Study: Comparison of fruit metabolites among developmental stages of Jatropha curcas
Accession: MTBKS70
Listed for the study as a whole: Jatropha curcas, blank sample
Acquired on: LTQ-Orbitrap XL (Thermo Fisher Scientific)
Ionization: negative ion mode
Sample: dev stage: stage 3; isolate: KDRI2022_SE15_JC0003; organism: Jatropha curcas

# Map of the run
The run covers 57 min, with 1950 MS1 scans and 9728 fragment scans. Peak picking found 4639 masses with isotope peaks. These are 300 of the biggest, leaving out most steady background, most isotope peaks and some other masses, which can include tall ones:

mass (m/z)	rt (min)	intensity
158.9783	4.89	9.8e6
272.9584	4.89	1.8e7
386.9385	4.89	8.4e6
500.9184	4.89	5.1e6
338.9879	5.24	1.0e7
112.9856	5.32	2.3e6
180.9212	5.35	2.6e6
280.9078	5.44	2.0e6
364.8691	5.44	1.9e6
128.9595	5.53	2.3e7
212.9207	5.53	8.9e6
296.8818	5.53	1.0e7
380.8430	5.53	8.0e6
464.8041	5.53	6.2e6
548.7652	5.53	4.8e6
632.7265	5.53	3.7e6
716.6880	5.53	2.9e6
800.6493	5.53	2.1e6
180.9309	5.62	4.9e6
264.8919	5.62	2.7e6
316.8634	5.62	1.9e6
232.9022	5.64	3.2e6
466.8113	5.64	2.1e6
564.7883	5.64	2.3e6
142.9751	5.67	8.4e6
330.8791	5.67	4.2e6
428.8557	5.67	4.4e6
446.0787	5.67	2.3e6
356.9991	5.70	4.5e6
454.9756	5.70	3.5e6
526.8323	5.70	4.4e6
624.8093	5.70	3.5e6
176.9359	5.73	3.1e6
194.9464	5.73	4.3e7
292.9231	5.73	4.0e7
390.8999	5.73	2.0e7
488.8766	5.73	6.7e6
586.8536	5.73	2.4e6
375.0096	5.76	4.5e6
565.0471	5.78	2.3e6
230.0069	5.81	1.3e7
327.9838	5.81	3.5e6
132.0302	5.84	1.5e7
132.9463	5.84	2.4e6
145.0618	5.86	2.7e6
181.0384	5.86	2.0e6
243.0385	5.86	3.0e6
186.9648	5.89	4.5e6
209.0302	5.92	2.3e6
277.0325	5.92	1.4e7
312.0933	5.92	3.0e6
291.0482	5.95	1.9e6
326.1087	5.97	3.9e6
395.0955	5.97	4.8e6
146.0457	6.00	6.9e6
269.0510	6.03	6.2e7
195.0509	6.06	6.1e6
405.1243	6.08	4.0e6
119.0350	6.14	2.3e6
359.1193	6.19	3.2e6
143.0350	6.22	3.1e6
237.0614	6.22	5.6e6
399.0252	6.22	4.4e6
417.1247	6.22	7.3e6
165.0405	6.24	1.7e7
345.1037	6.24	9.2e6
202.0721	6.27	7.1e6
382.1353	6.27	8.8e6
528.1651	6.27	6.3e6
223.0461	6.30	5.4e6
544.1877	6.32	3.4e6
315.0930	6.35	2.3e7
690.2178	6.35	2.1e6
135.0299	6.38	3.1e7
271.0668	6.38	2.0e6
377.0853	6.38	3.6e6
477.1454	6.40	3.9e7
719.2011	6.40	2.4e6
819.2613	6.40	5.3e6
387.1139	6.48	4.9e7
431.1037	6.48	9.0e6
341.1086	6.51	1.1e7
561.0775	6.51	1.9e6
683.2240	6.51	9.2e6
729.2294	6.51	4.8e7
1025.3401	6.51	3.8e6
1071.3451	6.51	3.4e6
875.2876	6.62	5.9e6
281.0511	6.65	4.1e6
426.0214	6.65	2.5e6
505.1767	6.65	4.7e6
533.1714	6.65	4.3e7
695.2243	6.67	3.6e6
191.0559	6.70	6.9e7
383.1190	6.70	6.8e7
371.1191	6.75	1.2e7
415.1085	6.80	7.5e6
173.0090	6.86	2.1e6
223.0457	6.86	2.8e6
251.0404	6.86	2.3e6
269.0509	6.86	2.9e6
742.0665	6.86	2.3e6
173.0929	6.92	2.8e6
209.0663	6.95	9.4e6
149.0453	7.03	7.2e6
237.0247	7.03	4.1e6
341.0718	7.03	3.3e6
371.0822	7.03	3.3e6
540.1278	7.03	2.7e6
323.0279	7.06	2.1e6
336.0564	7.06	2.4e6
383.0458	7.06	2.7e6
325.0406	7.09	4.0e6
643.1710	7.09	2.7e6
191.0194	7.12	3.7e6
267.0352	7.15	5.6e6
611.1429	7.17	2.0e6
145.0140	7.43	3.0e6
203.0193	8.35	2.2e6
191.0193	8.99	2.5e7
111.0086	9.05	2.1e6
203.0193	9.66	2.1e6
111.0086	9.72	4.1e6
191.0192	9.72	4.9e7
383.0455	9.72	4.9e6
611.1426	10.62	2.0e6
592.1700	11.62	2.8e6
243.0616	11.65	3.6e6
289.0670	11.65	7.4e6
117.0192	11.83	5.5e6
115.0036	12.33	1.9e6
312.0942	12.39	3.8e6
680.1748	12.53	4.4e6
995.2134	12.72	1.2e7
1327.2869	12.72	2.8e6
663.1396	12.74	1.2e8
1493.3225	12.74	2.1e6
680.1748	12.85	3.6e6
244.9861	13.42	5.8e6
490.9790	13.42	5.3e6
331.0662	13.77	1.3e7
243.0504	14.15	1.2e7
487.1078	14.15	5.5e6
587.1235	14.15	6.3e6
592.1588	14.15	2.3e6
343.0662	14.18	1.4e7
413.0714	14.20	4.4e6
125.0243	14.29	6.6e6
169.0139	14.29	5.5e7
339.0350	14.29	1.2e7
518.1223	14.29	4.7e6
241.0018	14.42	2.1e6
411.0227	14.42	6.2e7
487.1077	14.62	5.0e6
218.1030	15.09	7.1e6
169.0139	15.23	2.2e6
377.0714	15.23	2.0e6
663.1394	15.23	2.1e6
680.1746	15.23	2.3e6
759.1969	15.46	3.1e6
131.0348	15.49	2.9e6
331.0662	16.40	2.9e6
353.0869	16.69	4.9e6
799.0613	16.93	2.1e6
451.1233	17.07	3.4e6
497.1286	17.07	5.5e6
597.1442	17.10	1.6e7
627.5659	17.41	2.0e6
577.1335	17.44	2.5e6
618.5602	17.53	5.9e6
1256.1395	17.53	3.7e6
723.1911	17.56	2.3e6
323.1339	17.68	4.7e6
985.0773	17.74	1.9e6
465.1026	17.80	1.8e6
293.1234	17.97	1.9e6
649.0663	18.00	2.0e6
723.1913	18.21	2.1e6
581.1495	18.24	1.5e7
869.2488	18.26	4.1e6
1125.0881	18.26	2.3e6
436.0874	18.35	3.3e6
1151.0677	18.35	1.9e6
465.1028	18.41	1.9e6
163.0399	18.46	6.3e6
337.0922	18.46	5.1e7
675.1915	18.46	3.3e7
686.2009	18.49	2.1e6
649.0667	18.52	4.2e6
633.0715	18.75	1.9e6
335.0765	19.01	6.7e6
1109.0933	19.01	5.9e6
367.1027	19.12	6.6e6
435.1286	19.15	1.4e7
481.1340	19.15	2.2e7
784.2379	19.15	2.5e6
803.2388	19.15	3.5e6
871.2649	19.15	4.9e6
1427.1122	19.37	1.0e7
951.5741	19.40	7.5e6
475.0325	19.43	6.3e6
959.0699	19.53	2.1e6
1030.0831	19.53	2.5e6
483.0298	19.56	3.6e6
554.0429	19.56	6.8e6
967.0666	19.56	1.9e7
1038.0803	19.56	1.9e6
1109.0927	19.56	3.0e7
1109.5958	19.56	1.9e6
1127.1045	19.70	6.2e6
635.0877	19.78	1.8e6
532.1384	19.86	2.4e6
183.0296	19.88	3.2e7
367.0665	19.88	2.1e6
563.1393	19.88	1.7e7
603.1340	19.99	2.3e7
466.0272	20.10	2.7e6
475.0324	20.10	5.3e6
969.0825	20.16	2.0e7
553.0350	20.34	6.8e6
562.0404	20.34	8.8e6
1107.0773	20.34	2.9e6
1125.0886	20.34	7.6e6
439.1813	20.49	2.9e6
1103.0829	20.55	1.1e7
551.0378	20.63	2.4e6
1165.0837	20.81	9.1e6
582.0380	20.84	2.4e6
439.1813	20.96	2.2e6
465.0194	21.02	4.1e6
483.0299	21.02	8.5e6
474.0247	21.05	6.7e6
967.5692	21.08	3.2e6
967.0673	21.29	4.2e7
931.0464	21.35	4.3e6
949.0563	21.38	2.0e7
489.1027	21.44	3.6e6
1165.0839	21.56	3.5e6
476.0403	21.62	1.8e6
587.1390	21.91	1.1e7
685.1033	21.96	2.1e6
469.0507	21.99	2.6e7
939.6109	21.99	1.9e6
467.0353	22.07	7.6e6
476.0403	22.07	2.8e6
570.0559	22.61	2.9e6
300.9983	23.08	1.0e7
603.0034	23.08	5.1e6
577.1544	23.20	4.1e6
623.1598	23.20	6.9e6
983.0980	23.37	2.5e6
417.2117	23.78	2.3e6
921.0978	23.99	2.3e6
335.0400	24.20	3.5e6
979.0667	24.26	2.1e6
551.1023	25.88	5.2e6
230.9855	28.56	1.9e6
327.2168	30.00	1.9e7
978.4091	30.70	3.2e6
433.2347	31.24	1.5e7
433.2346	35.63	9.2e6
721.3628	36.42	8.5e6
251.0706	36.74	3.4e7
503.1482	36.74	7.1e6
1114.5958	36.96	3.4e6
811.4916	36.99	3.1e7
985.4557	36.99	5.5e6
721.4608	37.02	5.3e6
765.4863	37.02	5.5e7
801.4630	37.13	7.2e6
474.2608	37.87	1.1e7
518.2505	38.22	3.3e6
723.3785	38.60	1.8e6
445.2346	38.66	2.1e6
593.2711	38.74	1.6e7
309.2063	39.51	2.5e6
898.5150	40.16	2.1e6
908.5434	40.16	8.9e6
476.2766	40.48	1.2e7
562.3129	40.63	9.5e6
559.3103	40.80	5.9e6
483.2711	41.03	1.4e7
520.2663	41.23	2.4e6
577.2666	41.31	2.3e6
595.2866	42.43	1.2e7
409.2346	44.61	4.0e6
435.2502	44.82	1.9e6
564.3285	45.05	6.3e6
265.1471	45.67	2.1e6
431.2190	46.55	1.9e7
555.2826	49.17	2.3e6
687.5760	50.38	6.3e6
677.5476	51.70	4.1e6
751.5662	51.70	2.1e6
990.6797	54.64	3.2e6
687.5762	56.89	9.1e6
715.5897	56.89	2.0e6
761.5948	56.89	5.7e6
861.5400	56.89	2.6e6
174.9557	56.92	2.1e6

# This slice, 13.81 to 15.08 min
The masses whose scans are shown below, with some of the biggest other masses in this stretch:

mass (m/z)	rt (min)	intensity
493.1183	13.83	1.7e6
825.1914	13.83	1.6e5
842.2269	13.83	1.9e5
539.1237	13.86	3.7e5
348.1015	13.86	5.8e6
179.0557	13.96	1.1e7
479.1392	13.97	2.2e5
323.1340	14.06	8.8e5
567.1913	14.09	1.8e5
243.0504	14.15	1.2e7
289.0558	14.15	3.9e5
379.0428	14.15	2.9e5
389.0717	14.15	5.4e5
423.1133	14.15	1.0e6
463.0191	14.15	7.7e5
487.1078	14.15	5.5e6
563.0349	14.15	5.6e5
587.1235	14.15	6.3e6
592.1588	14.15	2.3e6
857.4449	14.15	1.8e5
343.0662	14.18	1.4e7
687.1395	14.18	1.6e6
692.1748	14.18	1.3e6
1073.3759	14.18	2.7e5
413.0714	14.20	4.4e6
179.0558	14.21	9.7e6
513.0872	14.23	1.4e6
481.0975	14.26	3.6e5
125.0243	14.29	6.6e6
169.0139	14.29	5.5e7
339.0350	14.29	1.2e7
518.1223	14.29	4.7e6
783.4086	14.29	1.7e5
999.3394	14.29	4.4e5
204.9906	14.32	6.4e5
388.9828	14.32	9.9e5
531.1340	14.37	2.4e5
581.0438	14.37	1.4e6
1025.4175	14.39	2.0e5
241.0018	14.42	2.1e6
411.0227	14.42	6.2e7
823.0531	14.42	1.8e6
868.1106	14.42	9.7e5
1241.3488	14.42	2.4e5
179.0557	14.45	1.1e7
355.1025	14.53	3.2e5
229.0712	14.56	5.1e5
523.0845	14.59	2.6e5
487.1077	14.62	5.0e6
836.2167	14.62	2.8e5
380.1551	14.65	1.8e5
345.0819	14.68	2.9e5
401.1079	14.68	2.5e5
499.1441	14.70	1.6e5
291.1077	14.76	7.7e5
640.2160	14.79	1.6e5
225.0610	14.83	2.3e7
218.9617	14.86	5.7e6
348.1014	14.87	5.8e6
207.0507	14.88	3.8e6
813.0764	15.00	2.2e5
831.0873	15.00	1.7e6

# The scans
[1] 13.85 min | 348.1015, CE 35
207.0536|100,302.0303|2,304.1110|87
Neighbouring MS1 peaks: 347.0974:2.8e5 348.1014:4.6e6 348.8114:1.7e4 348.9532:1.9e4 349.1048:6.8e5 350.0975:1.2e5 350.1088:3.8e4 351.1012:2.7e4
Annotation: [M-H]- of C16H19N3O4S; a weak lead is Ampicillin, CC1(C)SC2C(NC(=O)C(N)c3ccccc3)C(=O)N2C1C(=O)O or something close to it. A better scan would help confirm this. (p = 0.56).
Peaks:
  304.1110 C15H18N3O2S-

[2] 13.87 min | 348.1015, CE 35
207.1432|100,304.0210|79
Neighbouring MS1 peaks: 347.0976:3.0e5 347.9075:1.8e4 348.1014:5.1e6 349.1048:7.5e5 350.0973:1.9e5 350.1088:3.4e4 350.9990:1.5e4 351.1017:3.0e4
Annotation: Best ion formula, uncertain: C16H18N3O4S-. A better scan would help confirm this. Some main peaks are unassigned, so the spectrum may be mixed.

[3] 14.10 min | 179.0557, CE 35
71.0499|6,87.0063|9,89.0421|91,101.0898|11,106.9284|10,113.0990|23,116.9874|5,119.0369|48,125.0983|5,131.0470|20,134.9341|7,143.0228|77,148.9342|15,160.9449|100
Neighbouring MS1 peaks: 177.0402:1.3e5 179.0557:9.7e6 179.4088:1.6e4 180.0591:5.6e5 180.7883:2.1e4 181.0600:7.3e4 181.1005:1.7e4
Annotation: Best ion formula, uncertain: C6H11O6-. May be an in-source fragment. Some main peaks are unassigned, so the spectrum may be mixed.

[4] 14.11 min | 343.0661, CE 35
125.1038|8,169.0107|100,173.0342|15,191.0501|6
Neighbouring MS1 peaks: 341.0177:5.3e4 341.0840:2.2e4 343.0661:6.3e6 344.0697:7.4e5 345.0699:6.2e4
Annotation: C14H15O10-; most likely C14H16O10 as [M-H]-. No structure assigned. Some main peaks are unassigned, so the spectrum may be mixed.

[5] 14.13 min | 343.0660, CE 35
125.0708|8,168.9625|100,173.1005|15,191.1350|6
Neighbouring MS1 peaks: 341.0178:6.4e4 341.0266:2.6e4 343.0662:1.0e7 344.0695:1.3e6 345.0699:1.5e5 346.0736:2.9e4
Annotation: Best ion formula, uncertain: C14H15O10-. A better scan would help confirm this. (p = 0.88).
Chance of each structure for C14H16O10 [M-H]-:
  Theogallin, O=C(OC1CC(O)(C(=O)O)CC(O)C1O)c1cc(O)c(O)c(O)c1 21%
  4-O-Galloylquinic acid, O=C(OC1C(O)CC(O)(C(=O)O)CC1O)c1cc(O)c(O)c(O)c1 3%
  something else 76%

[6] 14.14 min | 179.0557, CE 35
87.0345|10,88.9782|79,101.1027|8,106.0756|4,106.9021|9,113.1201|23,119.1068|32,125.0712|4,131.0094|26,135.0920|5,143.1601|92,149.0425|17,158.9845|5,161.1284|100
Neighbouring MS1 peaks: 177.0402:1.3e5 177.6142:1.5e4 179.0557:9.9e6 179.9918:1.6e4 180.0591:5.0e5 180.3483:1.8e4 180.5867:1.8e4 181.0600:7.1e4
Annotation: Best ion formula, uncertain: C6H11O6-. May be an in-source fragment. Some main peaks are unassigned, so the spectrum may be mixed.

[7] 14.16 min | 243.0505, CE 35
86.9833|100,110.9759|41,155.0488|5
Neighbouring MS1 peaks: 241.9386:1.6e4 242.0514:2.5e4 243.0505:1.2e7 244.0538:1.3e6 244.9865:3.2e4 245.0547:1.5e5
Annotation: Reads as inorganic or metal-containing ion. (p = 0.65)

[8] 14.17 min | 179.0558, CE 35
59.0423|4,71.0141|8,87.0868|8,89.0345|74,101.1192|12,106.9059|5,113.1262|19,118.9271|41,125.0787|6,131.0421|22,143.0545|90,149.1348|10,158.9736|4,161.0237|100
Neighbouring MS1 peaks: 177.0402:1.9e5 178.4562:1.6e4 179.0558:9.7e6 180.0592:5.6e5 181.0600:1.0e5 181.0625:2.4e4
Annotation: Best ion formula, uncertain: C6H11O6-. May be an in-source fragment. Some main peaks are unassigned, so the spectrum may be mixed.

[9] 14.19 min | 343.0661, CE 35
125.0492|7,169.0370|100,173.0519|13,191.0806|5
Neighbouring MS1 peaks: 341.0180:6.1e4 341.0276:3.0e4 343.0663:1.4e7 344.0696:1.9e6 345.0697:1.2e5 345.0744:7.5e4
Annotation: Best ion formula, uncertain: C14H15O10-. A better scan would help confirm this. (p = 0.88).
Chance of each structure for C14H16O10 [M-H]-:
  Theogallin, O=C(OC1CC(O)(C(=O)O)CC(O)C1O)c1cc(O)c(O)c(O)c1 21%
  4-O-Galloylquinic acid, O=C(OC1C(O)CC(O)(C(=O)O)CC1O)c1cc(O)c(O)c(O)c1 3%
  something else 76%
Peaks:
  169.0370 C4H9O7-

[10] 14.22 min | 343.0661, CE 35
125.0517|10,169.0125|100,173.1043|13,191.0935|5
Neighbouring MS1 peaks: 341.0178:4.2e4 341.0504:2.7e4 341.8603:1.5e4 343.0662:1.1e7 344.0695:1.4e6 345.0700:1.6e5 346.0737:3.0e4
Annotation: Best ion formula, uncertain: C14H15O10-. A better scan would help confirm this. Some main peaks are unassigned, so the spectrum may be mixed.

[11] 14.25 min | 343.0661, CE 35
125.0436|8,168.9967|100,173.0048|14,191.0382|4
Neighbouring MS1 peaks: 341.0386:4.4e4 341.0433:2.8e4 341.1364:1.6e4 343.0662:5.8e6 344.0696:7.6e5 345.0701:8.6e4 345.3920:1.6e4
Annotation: Best ion formula, uncertain: C14H15O10-. A better scan would help confirm this. Some main peaks are unassigned, so the spectrum may be mixed.

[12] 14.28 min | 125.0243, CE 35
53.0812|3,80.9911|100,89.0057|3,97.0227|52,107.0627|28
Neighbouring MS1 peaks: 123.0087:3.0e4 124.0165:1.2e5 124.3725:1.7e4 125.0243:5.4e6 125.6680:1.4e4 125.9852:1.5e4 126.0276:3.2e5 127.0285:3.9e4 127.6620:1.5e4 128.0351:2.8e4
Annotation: Best ion formula, uncertain: C6H5O3-. A better scan would help confirm this. Some main peaks are unassigned, so the spectrum may be mixed.

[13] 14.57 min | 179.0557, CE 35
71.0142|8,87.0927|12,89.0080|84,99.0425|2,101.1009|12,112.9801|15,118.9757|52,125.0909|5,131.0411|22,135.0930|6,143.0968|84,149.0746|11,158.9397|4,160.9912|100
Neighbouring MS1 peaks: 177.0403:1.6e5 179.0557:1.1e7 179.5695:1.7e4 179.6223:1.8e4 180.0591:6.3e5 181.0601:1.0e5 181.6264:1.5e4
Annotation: Best ion formula, uncertain: C6H11O6-. Another ion of the same compound would help confirm this. Some main peaks are unassigned, so the spectrum may be mixed.

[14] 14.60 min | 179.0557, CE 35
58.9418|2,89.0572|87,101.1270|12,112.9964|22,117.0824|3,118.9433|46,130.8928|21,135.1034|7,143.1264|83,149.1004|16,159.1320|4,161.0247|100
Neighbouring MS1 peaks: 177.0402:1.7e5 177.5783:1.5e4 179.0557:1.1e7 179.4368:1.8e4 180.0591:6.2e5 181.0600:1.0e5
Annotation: Best ion formula, uncertain: C6H11O6-. Another ion of the same compound would help confirm this. Some main peaks are unassigned, so the spectrum may be mixed.

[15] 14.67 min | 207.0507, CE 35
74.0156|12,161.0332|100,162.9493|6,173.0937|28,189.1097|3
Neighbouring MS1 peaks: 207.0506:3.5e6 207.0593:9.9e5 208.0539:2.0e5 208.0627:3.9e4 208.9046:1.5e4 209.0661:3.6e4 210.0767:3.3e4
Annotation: Best ion formula, uncertain: C7H11O7-. Another ion of the same compound would help confirm this. Some main peaks are unassigned, so the spectrum may be mixed.

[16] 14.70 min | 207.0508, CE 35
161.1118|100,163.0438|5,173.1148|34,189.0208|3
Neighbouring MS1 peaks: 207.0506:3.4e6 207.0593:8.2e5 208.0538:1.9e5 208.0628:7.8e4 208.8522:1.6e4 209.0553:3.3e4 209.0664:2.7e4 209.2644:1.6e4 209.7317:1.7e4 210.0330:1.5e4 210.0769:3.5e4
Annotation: Best ion formula, uncertain: C7H11O7-. Another ion of the same compound would help confirm this. Some main peaks are unassigned, so the spectrum may be mixed.

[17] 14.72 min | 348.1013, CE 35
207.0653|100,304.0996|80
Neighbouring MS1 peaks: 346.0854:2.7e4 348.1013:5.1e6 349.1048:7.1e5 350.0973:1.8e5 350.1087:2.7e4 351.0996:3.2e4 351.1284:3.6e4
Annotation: [M-H]- of C16H19N3O4S; a weak lead is Ampicillin, CC1(C)SC2C(NC(=O)C(N)c3ccccc3)C(=O)N2C1C(=O)O or something close to it. (p = 0.64).
Chance of each structure for C16H19N3O4S [M-H]-:
  Ampicillin, CC1(C)SC2C(NC(=O)C(N)c3ccccc3)C(=O)N2C1C(=O)O 32%
  something else 68%
Peaks:
  207.0653 C11H11O4-

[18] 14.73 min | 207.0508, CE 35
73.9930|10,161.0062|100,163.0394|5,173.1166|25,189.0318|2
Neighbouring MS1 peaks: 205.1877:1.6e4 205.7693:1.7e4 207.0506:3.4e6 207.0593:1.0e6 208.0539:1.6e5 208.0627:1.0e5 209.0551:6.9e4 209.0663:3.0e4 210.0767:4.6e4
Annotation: Best ion formula, uncertain: C7H11O7-. Another ion of the same compound would help confirm this. Some main peaks are unassigned, so the spectrum may be mixed.

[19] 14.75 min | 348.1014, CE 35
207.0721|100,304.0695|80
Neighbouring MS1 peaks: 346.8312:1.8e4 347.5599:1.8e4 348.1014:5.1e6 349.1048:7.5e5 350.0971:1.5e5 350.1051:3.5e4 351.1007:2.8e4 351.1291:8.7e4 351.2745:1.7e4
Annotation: [M-H]- of C16H19N3O4S; a weak lead is Ampicillin, CC1(C)SC2C(NC(=O)C(N)c3ccccc3)C(=O)N2C1C(=O)O or something close to it. A better scan would help confirm this. (p = 0.68)

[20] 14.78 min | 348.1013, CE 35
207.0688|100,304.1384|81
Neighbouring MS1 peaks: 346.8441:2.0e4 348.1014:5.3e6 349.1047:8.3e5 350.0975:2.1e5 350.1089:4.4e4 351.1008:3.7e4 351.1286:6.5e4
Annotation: Best ion formula, uncertain: C16H18N3O4S-. A better scan would help confirm this.

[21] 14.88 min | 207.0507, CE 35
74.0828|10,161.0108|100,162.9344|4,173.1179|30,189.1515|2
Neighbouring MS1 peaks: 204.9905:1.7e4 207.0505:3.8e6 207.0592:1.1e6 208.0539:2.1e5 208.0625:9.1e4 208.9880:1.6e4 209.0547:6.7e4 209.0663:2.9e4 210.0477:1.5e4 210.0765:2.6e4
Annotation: Best ion formula, uncertain: C7H11O7-. Another ion of the same compound would help confirm this. Some main peaks are unassigned, so the spectrum may be mixed.

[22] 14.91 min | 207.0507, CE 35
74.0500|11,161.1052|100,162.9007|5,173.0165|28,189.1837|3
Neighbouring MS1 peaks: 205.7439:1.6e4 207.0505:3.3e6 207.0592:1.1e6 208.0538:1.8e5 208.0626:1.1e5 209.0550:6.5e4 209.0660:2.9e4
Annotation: Best ion formula, uncertain: C7H11O7-. Another ion of the same compound would help confirm this. Some main peaks are unassigned, so the spectrum may be mixed.

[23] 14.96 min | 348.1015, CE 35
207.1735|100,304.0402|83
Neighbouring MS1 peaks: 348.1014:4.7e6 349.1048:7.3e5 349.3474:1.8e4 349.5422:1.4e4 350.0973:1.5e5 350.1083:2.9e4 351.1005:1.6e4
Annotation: Best ion formula, uncertain: C16H18N3O4S-. A better scan would help confirm this. Some main peaks are unassigned, so the spectrum may be mixed.

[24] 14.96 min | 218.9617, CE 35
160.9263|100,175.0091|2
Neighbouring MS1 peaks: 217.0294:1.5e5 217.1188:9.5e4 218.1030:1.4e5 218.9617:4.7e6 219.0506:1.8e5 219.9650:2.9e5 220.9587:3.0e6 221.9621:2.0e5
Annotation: Best ion formula, uncertain: C8H5Cl2O3-. A better scan would help confirm this. Some main peaks are unassigned, so the spectrum may be mixed.

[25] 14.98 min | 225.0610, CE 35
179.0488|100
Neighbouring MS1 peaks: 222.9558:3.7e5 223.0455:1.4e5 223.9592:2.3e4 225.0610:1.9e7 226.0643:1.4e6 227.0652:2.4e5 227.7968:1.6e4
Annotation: Best ion formula, uncertain: C7H13O8-. Another ion of the same compound would help confirm this. Some main peaks are unassigned, so the spectrum may be mixed.

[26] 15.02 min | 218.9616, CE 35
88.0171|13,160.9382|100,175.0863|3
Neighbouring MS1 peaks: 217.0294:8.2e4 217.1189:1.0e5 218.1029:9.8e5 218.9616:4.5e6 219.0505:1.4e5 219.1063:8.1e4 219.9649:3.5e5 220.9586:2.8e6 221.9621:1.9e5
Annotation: Best ion formula, uncertain: C8H5Cl2O3-. A better scan would help confirm this. Some main peaks are unassigned, so the spectrum may be mixed.

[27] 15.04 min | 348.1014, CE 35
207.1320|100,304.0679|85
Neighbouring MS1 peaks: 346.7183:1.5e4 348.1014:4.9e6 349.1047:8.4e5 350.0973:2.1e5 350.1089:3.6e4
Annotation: Best ion formula, uncertain: C16H18N3O4S-. A better scan would help confirm this. Some main peaks are unassigned, so the spectrum may be mixed.

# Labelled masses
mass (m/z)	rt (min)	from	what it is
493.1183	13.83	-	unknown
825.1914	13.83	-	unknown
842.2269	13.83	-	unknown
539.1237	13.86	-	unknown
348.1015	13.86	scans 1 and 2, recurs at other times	tentatively Ampicillin or an isomer, C16H19N3O4S [M-H]- (perhaps background, or a peak's tail)
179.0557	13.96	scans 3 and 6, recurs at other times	tentatively C6H11O6- (the spectrum may be mixed) (perhaps background, or a peak's tail)
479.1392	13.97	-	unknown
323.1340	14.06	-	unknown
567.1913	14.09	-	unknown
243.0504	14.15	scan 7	probably an inorganic or metal-containing ion
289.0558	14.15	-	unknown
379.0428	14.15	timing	probably [M+Cl]- of the molecule that gives 343.0662 (C14H16O10)
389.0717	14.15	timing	probably [M+HCOO]- of the molecule that gives 343.0662 (C14H16O10)
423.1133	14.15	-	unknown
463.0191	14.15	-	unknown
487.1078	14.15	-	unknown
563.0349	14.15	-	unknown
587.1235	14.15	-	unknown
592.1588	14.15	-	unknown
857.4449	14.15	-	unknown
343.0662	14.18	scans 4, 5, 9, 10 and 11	probably C14H16O10 [M-H]- (the spectrum may be mixed)
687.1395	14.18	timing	probably [2M-H]- of the molecule that gives 343.0662 (C14H16O10)
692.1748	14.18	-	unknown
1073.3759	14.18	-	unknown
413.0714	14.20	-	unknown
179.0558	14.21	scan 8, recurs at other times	tentatively C6H11O6- (the spectrum may be mixed) (perhaps background, or a peak's tail)
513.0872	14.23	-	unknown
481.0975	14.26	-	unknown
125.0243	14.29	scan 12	tentatively C6H5O3- (the spectrum may be mixed)
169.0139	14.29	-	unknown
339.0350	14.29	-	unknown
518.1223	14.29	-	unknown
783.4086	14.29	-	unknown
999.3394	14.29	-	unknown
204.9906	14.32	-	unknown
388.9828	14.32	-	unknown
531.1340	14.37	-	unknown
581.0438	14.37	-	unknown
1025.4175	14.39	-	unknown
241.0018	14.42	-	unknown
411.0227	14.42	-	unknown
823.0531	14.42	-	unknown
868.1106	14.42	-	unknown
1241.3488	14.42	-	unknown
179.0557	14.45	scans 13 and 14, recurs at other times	tentatively C6H11O6- (the spectrum may be mixed) (perhaps background, or a peak's tail)
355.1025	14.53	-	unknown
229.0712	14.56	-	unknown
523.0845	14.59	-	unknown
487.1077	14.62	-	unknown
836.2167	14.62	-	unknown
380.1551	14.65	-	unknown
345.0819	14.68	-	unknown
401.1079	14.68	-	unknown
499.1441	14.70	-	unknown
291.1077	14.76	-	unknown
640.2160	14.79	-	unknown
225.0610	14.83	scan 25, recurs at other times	tentatively C7H13O8- (the spectrum may be mixed) (perhaps background, or a peak's tail)
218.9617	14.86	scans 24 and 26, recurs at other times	tentatively C8H5Cl2O3- (the spectrum may be mixed) (perhaps background, or a peak's tail)
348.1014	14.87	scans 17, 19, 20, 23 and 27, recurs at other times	tentatively Ampicillin or an isomer, C16H19N3O4S [M-H]- (perhaps background, or a peak's tail)
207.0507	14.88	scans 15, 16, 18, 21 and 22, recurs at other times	tentatively C7H11O7- (the spectrum may be mixed) (perhaps background, or a peak's tail)
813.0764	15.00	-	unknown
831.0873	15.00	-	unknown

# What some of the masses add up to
- At 14.18 min, 4 masses probably come from one molecule, C14H16O10: 343.0662 [M-H]-, 389.0717 [M+HCOO]-, 379.0428 [M+Cl]- and 687.1395 [2M-H]-.